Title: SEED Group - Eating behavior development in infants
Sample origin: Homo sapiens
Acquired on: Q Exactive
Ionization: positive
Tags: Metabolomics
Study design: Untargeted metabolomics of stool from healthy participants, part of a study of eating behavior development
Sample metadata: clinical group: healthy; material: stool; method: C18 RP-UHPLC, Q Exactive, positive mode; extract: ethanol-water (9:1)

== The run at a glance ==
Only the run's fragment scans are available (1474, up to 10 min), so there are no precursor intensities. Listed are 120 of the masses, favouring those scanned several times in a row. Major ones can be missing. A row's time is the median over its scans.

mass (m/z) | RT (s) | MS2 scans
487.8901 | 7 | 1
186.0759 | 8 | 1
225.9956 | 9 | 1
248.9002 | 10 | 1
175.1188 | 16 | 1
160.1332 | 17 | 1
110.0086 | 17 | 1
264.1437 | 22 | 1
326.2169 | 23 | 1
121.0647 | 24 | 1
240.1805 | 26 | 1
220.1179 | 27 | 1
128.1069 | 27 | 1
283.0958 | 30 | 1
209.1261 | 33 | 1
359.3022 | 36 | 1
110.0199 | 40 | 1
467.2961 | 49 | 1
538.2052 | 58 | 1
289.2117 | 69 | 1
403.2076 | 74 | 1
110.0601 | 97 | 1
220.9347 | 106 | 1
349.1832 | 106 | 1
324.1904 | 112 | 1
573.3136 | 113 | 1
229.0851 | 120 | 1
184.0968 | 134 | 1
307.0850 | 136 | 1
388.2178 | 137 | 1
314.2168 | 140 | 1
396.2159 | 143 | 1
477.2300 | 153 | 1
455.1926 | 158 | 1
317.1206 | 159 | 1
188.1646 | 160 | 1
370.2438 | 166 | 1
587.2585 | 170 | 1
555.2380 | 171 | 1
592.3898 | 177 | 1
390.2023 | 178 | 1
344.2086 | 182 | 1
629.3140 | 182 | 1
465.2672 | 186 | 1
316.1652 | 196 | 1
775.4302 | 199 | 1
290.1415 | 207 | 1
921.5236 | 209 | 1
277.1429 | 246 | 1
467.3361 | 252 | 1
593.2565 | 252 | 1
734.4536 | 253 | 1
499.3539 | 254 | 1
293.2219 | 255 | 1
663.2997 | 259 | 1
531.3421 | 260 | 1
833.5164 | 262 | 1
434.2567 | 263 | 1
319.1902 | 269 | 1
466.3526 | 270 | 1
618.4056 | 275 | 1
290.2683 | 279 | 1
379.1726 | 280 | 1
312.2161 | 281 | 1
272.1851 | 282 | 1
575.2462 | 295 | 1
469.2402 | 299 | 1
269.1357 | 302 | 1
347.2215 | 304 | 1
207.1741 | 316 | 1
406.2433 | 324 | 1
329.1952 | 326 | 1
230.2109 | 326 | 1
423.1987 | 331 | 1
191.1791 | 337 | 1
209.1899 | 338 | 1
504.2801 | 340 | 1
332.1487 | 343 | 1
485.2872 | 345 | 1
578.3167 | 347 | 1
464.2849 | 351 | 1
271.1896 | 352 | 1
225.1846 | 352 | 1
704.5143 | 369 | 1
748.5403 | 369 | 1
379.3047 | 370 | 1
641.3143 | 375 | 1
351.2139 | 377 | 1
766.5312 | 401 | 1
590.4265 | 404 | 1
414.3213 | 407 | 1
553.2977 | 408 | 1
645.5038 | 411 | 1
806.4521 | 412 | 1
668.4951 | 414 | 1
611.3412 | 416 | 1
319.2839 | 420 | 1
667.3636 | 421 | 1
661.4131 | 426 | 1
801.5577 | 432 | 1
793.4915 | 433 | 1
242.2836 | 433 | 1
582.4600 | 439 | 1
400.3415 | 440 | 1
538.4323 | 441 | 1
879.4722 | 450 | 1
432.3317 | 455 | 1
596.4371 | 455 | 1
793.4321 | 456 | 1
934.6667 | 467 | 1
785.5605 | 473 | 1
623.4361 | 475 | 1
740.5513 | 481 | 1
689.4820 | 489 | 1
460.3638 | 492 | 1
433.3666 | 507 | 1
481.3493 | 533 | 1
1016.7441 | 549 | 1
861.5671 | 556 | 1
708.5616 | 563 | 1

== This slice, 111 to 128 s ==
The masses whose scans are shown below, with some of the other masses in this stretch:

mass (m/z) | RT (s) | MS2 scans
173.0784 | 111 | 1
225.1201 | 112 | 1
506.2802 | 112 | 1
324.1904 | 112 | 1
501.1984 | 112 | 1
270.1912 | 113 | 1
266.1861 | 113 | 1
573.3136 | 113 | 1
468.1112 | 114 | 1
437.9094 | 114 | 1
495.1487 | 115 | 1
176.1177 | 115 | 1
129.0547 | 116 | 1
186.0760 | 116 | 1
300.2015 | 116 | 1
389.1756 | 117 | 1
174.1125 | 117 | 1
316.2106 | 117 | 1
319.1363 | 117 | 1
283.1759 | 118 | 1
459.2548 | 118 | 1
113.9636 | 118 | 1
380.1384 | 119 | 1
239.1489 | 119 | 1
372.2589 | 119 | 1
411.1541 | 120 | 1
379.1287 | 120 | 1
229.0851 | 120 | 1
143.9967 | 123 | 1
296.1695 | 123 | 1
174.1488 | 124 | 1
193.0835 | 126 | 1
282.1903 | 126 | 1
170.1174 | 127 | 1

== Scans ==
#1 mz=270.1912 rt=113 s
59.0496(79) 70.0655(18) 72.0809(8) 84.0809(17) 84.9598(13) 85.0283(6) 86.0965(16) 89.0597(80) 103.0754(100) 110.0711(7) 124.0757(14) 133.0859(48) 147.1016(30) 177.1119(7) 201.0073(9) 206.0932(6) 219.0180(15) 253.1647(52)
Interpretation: Likely 2,5,8,11,14-Pentaoxahexadecan-16-ol, COCCOCCOCCOCCOCCO (C11H24O6, [M+NH4]+).
Assigned peaks:
  253.1647 C11H25O6+ loss of NH3
  177.1119 C8H17O4+
  147.1016 C7H15O3+ (*CCOCCOCCOC)
  103.0754 C5H11O2+ (*CCOCCOC)
  89.0597 C4H9O2+
  85.0283 C4H5O2+
  59.0496 C3H7O+
Structure candidates for C11H24O6 [M+NH4]+, most likely first:
  2,5,8,11,14-Pentaoxahexadecan-16-ol, COCCOCCOCCOCCOCCO, p=0.89
  something else, p=0.11

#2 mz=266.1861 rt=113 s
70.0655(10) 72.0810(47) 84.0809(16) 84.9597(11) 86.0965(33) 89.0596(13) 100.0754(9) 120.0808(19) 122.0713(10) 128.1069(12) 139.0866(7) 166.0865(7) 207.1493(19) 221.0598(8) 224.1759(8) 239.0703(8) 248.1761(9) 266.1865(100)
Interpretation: C14H24N3O2+; most likely C14H20N2O2 as [M+NH4]+. No structure assigned. A better scan would help confirm this.
Assigned peaks:
  266.1865 precursor
  248.1761 C14H22N3O+ loss of H2O
  224.1759 C12H22N3O+ loss of C2H2O
  207.1493 C12H19N2O+ loss of C2H5NO
  166.0865 C9H12NO2+ loss of C5H12N2
  139.0866 C7H11N2O+ loss of C7H13NO
  128.1069 C7H14NO+ loss of C7H10N2O
  122.0713 C6H8N3+ loss of C8H16O2
  120.0808 C8H10N+ loss of C6H14N2O2
  100.0754 C5H10NO+ loss of C9H14N2O
  86.0965 C5H12N+ loss of C9H12N2O2
  84.0809 C5H10N+ loss of C9H14N2O2
  72.0810 C4H10N+ loss of C10H14N2O2
  70.0655 C4H8N+ loss of C10H16N2O2

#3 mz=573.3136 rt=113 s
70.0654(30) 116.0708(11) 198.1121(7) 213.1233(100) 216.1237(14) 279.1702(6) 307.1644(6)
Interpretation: Best ion formula, uncertain: C26H45N4O10+.
Assigned peaks:
  307.1644 C16H23N2O4+
  279.1702 C15H23N2O3+
  216.1237 C10H18NO4+
  213.1233 C10H17N2O3+
  198.1121 C10H16NO3+
  116.0708 C5H10NO2+
  70.0654 C4H8N+

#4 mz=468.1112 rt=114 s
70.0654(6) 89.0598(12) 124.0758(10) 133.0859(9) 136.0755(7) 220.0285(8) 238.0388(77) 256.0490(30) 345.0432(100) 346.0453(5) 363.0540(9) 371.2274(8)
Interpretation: Low-mass fragments fit 136.0755 C8H10NO+, 124.0758 C7H10NO+, 89.0598 C4H9O2+, 70.0654 C4H8N+.

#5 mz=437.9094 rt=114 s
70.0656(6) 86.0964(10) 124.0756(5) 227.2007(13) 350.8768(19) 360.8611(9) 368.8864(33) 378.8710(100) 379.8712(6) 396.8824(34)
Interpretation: Likely inorganic or metal-containing ion.

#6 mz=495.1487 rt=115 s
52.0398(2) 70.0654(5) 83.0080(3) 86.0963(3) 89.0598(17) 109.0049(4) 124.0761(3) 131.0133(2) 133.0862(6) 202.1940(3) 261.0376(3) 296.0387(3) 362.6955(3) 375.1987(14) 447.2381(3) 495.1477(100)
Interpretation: Low-mass fragments fit 124.0761 C7H10NO+, 89.0598 C4H9O2+, 86.0963 C5H12N+, 70.0654 C4H8N+. Often a marker: 89.0598 (polyethylene glycol unit), 86.0963 (leucine or isoleucine immonium), 70.0654 (proline immonium); isomers are possible.

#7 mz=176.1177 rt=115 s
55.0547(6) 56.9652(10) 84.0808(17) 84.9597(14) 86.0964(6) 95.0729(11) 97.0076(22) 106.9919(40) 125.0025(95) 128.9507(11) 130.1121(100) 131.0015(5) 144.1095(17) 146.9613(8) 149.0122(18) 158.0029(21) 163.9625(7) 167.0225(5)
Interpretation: Best ion formula, uncertain: C10H14N3+. A better scan would help confirm this. Some main peaks are unassigned, so the spectrum may be mixed.

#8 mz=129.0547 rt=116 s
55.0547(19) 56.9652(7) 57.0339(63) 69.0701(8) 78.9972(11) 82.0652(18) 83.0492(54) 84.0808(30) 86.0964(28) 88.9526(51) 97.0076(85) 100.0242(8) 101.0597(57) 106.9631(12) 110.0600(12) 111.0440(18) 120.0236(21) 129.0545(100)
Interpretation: Losses from the precursor: H2O to 111.0440, CO to 101.0597, CH2O2 to 83.0492, C2H2O3 to 55.0547. Low-mass fragments fit 111.0440 C6H7O2+, 101.0597 C5H9O2+, 83.0492 C5H7O+, 69.0701 C5H9+, 57.0339 C3H5O+, 55.0547 C4H7+.

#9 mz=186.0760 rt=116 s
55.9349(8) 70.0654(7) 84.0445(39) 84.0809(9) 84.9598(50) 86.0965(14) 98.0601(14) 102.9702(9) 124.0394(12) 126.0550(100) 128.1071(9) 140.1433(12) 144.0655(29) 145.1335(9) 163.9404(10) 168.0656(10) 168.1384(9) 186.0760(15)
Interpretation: The ion is C8H12NO4+.
Assigned peaks:
  186.0760 precursor
  168.0656 C8H10NO3+ loss of H2O
  144.0655 C6H10NO3+ loss of C2H2O
  126.0550 C6H8NO2+ loss of C2H4O2
  124.0394 C6H6NO2+ loss of C2H6O2
  98.0601 C5H8NO+ loss of C3H4O3
  86.0965 C5H12N+ loss of C3O4
  84.0809 C5H10N+ loss of C3H2O4
  84.0445 C4H6NO+ loss of C4H6O3
  70.0654 C4H8N+ loss of C4H4O4
Structure candidates for C8H13NO5 [M+H-H2O]+, most likely first:
  CC(=O)NC1C2OCC(O2)C(O)C1O, p=0.17
  something else, p=0.83

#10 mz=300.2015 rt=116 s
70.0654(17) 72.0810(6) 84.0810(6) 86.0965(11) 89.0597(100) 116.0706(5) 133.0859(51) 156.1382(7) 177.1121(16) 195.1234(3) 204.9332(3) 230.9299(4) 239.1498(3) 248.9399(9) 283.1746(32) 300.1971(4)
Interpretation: Tentatively Hexaethylene glycol, OCCOCCOCCOCCOCCOCCO (C12H26O7, [M+NH4]+). Likely class: Organooxygen compounds.
Assigned peaks:
  283.1746 C12H27O7+ loss of NH3
  156.1382 C9H18NO+
  89.0597 C4H9O2+
Structure candidates for C12H26O7 [M+NH4]+, most likely first:
  Hexaethylene glycol, OCCOCCOCCOCCOCCOCCO, p=0.69
  something else, p=0.31

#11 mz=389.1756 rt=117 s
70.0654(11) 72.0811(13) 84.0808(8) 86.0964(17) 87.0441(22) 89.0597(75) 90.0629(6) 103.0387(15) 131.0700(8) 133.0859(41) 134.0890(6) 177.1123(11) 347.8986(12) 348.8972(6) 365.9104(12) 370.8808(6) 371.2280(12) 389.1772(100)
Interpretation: Low-mass fragments fit 131.0700 C6H11O3+, 103.0387 C4H7O3+, 89.0597 C4H9O2+, 87.0441 C4H7O2+, 86.0964 C5H12N+, 84.0808 C5H10N+, 72.0811 C4H10N+, 70.0654 C4H8N+. Often a marker: 89.0597 (polyethylene glycol unit), 86.0964 (leucine or isoleucine immonium); isomers are possible.

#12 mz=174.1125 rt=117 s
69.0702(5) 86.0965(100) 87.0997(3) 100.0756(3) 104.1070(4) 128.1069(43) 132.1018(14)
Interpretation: [M+H]+ of C8H15NO3; a weak lead is N-acetyl-l-leucine, CC(=O)NC(CC(C)C)C(=O)O or something close to it.
Assigned peaks:
  132.1018 C6H14NO2+ loss of C2H2O
  128.1069 C7H14NO+ loss of CH2O2
  86.0965 C5H12N+ loss of C3H4O3
  69.0702 C5H9+ loss of C3H7NO3

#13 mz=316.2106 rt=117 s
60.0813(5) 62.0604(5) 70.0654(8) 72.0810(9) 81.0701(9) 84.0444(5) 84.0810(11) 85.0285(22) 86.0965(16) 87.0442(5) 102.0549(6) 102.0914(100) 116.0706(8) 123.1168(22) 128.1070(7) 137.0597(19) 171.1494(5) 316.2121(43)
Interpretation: C16H30NO5+; most likely C16H29NO5 as [M+H]+. No structure assigned.
Assigned peaks:
  316.2121 precursor
  137.0597 C8H9O2+
  128.1070 C7H14NO+ loss of C9H16O4
  123.1168 C9H15+ loss of C7H15NO5
  116.0706 C5H10NO2+
  102.0914 C5H12NO+
  102.0549 C4H8NO2+
  87.0442 C4H7O2+
  86.0965 C5H12N+
  85.0285 C4H5O2+
  84.0810 C5H10N+
  84.0444 C4H6NO+
  81.0701 C6H9+
  72.0810 C4H10N+
  70.0654 C4H8N+
  62.0604 C2H8NO+
  60.0813 C3H10N+
Structure candidates for C16H29NO5 [M+H]+, most likely first:
  CC1(C)CC(OC(=O)CCCC(=O)O)CC(C)(C)N1CCO (in silico), p=0.05
  COC(=O)CCC(=O)OCCN1C(C)(C)CC(O)CC1(C)C, p=0.03
  COC(=O)CCC(=O)OC1CC(C)(C)N(CCO)C(C)(C)C1 (in silico), p=0.03
  something else, p=0.89

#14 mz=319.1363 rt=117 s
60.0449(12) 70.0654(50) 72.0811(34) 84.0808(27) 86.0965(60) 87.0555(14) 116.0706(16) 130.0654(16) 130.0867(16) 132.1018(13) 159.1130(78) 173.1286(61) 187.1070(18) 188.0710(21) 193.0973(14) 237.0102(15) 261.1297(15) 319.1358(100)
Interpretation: Low-mass fragments fit 173.1286 C8H17N2O2+, 159.1130 C7H15N2O2+, 132.1018 C6H14NO2+, 130.0867 C6H12NO2+, 130.0654 C9H8N+, 116.0706 C5H10NO2+, 87.0555 C3H7N2O+, 86.0965 C5H12N+, 84.0808 C5H10N+, 72.0811 C4H10N+, 70.0654 C4H8N+, 60.0449 C2H6NO+. Often a marker: 130.0654 (indole methylene), 86.0965 (leucine or isoleucine immonium), 84.0808 (lysine or pipecolate immonium); isomers are possible.

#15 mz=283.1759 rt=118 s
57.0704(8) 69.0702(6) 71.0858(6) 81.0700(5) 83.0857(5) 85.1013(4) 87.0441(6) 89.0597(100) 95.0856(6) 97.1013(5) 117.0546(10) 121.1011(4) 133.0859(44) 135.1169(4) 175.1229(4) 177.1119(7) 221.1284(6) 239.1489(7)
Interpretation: Elutes with scan 10, and together they fit one molecule, C12H26O7, as [M+NH4]+ there and [M+H]+ here. [M+H]+ of C12H26O7; probably Hexaethylene glycol, OCCOCCOCCOCCOCCOCCO or a near isomer.
Assigned peaks:
  239.1489 C10H23O6+ loss of C2H4O
  177.1119 C8H17O4+ loss of C4H10O3
  135.1169 C10H15+
  121.1011 C9H13+
  117.0546 C5H9O3+
  97.1013 C7H13+
  95.0856 C7H11+
  89.0597 C4H9O2+ loss of C8H18O5
  87.0441 C4H7O2+
  85.1013 C6H13+ loss of C6H14O7
  83.0857 C6H11+
  81.0700 C6H9+
  71.0858 C5H11+
  69.0702 C5H9+
  57.0704 C4H9+
Structure candidates for C12H26O7 [M+H]+, most likely first:
  Hexaethylene glycol, OCCOCCOCCOCCOCCOCCO, p=0.48
  something else, p=0.52

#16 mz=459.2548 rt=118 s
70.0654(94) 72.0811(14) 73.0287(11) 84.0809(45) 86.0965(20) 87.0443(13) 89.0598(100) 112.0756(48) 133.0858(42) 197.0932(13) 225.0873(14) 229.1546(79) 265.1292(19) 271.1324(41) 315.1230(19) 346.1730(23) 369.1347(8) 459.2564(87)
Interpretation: Low-mass fragments fit 112.0756 C6H10NO+, 89.0598 C4H9O2+, 87.0443 C4H7O2+, 86.0965 C5H12N+, 84.0809 C5H10N+, 73.0287 C3H5O2+, 72.0811 C4H10N+, 70.0654 C4H8N+. Often a marker: 89.0598 (polyethylene glycol unit), 86.0965 (leucine or isoleucine immonium), 84.0809 (lysine or pipecolate immonium); isomers are possible.

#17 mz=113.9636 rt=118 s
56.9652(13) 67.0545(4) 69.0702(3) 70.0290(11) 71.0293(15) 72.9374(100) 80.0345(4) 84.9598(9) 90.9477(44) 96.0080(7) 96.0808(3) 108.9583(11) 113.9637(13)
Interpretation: Probably not a sample metabolite as such: iron adduct ion, FeC2H4NO+.

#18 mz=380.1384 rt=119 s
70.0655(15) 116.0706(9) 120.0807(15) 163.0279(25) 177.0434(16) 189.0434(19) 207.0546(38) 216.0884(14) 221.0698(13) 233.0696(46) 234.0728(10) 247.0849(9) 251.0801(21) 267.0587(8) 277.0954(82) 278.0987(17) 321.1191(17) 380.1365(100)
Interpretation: Low-mass fragments fit 120.0807 C8H10N+, 116.0706 C5H10NO2+, 70.0655 C4H8N+. Often a marker: 120.0807 (phenylalanine immonium), 70.0655 (proline immonium); isomers are possible.

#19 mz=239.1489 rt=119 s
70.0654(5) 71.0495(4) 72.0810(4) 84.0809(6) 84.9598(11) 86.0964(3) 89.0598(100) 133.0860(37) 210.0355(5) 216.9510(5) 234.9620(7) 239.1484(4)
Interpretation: Likely pentaethylene glycol, OCCOCCOCCOCCOCCO (C10H22O6, [M+H]+).
Assigned peaks:
  239.1484 precursor
  89.0598 C4H9O2+ (*CCOCCO)
  71.0495 C4H7O+
Structure candidates for C10H22O6 [M+H]+, most likely first:
  pentaethylene glycol, OCCOCCOCCOCCOCCO, p=0.85
  something else, p=0.15

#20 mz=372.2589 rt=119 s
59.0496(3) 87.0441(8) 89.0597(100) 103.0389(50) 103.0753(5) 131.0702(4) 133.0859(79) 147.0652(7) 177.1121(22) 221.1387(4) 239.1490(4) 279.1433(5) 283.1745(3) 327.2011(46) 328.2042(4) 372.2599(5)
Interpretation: C16H38NO8+; most likely C16H34O8 as [M+NH4]+. No structure assigned.
Assigned peaks:
  372.2599 precursor
  327.2011 C14H31O8+ loss of C2H7N
  239.1490 C10H23O6+ loss of C6H15NO2
  177.1121 C8H17O4+
  147.0652 C6H11O4+
  103.0753 C5H11O2+
  103.0389 C4H7O3+
  89.0597 C4H9O2+
  87.0441 C4H7O2+
Structure candidates for C16H34O8 [M+NH4]+, most likely first:
  CCOCCOCCOCCOCCOCCOCCOCCO, p=0.13
  something else, p=0.87

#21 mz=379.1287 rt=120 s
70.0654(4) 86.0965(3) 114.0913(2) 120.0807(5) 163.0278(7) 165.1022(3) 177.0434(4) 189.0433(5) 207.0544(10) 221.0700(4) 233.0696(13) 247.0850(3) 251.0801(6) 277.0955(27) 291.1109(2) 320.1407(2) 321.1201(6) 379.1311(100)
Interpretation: Likely metal adduct ion.

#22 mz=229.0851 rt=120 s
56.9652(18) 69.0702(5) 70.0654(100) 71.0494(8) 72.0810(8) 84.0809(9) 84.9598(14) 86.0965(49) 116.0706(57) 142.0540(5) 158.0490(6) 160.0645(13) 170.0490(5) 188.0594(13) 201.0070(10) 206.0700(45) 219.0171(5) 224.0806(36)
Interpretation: Probably not a sample metabolite as such: calcium adduct ion, CaC8H17N2O3+.

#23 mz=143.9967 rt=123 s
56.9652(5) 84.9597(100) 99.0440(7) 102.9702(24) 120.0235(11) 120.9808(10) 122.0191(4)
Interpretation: Likely inorganic or metal-containing ion.

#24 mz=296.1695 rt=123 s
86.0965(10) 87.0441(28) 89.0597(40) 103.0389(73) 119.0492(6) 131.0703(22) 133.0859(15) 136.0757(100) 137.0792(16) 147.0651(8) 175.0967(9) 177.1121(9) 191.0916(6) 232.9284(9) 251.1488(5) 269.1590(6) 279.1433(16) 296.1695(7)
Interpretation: Best ion formula, uncertain: C12H26NO7+.
Assigned peaks:
  296.1695 precursor
  279.1433 C12H23O7+ loss of NH3
  269.1590 C11H25O7+ loss of HCN
  251.1488 C11H23O6+ loss of CH3NO
  191.0916 C8H15O5+ loss of C4H11NO2
  177.1121 C8H17O4+ loss of C4H9NO3
  175.0967 C8H15O4+ loss of C4H11NO3
  147.0651 C6H11O4+ loss of C6H15NO3
  131.0703 C6H11O3+ loss of C6H15NO4
  119.0492 C8H7O+
  103.0389 C4H7O3+ loss of C8H19NO4
  89.0597 C4H9O2+
  87.0441 C4H7O2+

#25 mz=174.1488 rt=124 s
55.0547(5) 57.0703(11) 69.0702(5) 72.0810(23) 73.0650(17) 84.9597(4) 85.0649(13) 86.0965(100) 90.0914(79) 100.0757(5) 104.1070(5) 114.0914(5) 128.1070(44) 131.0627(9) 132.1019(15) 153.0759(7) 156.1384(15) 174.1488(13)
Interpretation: C9H20NO2+; most likely C9H19NO2 as [M+H]+. No structure assigned.
Assigned peaks:
  174.1488 precursor
  156.1384 C9H18NO+ loss of H2O
  132.1019 C6H14NO2+ loss of C3H6
  128.1070 C7H14NO+ loss of C2H6O
  114.0914 C6H12NO+ loss of C3H8O
  104.1070 C5H14NO+ loss of C4H6O
  100.0757 C5H10NO+ loss of C4H10O
  90.0914 C4H12NO+ loss of C5H8O
  86.0965 C5H12N+ loss of C4H8O2
  85.0649 C5H9O+ loss of C4H11NO
  73.0650 C4H9O+ loss of C5H11NO
  72.0810 C4H10N+ loss of C5H10O2
  69.0702 C5H9+ loss of C4H11NO2
  57.0703 C4H9+ loss of C5H11NO2
  55.0547 C4H7+ loss of C5H13NO2
Structure candidates for C9H19NO2 [M+H]+, most likely first:
  N-(4-hydroxybutyl)pentanamide, CCCCC(=O)NCCCCO, p=0.44
  N-(4-hydroxybutyl)-3-methylbutanamide, CC(C)CC(=O)NCCCCO, p=0.09
  something else, p=0.47

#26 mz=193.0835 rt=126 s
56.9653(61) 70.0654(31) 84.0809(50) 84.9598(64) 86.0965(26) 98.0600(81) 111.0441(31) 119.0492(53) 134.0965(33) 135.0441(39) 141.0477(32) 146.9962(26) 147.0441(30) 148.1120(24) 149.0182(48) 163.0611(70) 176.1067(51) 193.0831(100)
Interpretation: Low-mass fragments fit 111.0441 C6H7O2+, 98.0600 C5H8NO+, 86.0965 C5H12N+, 84.0809 C5H10N+, 70.0654 C4H8N+. Often a marker: 86.0965 (leucine or isoleucine immonium), 84.0809 (lysine or pipecolate immonium), 70.0654 (proline immonium); isomers are possible.

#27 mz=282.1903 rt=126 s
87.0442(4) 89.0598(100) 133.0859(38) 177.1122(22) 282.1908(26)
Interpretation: Likely 18-Crown-6, C1COCCOCCOCCOCCOCCO1 (C12H24O6, [M+NH4]+).
Assigned peaks:
  282.1908 precursor
  177.1122 C8H17O4+ loss of C4H11NO2
  89.0598 C4H9O2+ loss of C8H19NO4
Structure candidates for C12H24O6 [M+NH4]+, most likely first:
  18-Crown-6, C1COCCOCCOCCOCCOCCO1, p=0.79
  something else, p=0.21

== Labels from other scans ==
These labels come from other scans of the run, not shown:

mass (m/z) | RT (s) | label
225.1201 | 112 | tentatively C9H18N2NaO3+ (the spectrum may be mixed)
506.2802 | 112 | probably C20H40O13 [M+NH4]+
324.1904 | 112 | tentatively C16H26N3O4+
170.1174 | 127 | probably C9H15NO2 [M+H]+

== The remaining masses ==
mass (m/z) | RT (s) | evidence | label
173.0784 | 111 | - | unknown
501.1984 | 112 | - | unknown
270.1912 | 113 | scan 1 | likely 2,5,8,11,14-Pentaoxahexadecan-16-ol, C11H24O6 [M+NH4]+, usually a lab contaminant
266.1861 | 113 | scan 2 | probably C14H20N2O2 [M+NH4]+
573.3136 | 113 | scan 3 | tentatively C26H45N4O10+
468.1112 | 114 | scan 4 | unknown
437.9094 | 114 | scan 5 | probably an inorganic or metal-containing ion
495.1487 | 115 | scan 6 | unknown
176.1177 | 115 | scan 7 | tentatively C10H14N3+ (the spectrum may be mixed)
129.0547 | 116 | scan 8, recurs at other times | unknown (perhaps background, or a peak's tail)
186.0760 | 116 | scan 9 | C8H12NO4+
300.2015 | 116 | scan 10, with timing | probably [M+NH4]+ of the molecule that gives 283.1759 (likely Hexaethylene glycol or an isomer), usually a lab contaminant
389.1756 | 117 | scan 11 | unknown
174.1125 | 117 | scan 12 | tentatively N-acetyl-l-leucine or an isomer, C8H15NO3 [M+H]+
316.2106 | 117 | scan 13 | probably C16H29NO5 [M+H]+
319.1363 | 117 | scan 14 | unknown
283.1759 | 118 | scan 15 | likely Hexaethylene glycol or an isomer, C12H26O7 [M+H]+, usually a lab contaminant
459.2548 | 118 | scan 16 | unknown
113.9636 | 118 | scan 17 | probably an iron adduct ion
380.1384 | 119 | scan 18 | unknown
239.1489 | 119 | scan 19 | likely pentaethylene glycol, C10H22O6 [M+H]+, usually a lab contaminant
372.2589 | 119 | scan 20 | probably C16H34O8 [M+NH4]+
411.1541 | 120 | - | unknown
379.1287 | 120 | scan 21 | probably a metal adduct ion
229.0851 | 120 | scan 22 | probably a calcium adduct ion
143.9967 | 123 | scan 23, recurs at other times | probably an inorganic or metal-containing ion (perhaps background, or a peak's tail)
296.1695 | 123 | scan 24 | tentatively C12H26NO7+
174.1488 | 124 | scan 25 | probably C9H19NO2 [M+H]+
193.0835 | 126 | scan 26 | unknown
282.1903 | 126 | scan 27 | likely 18-Crown-6, C12H24O6 [M+NH4]+, usually a lab contaminant

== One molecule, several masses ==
- At 118 s, 2 masses probably come from one molecule, likely Hexaethylene glycol or an isomer (C12H26O7), usually a lab contaminant: 283.1759 [M+H]+ and 300.2015 [M+NH4]+.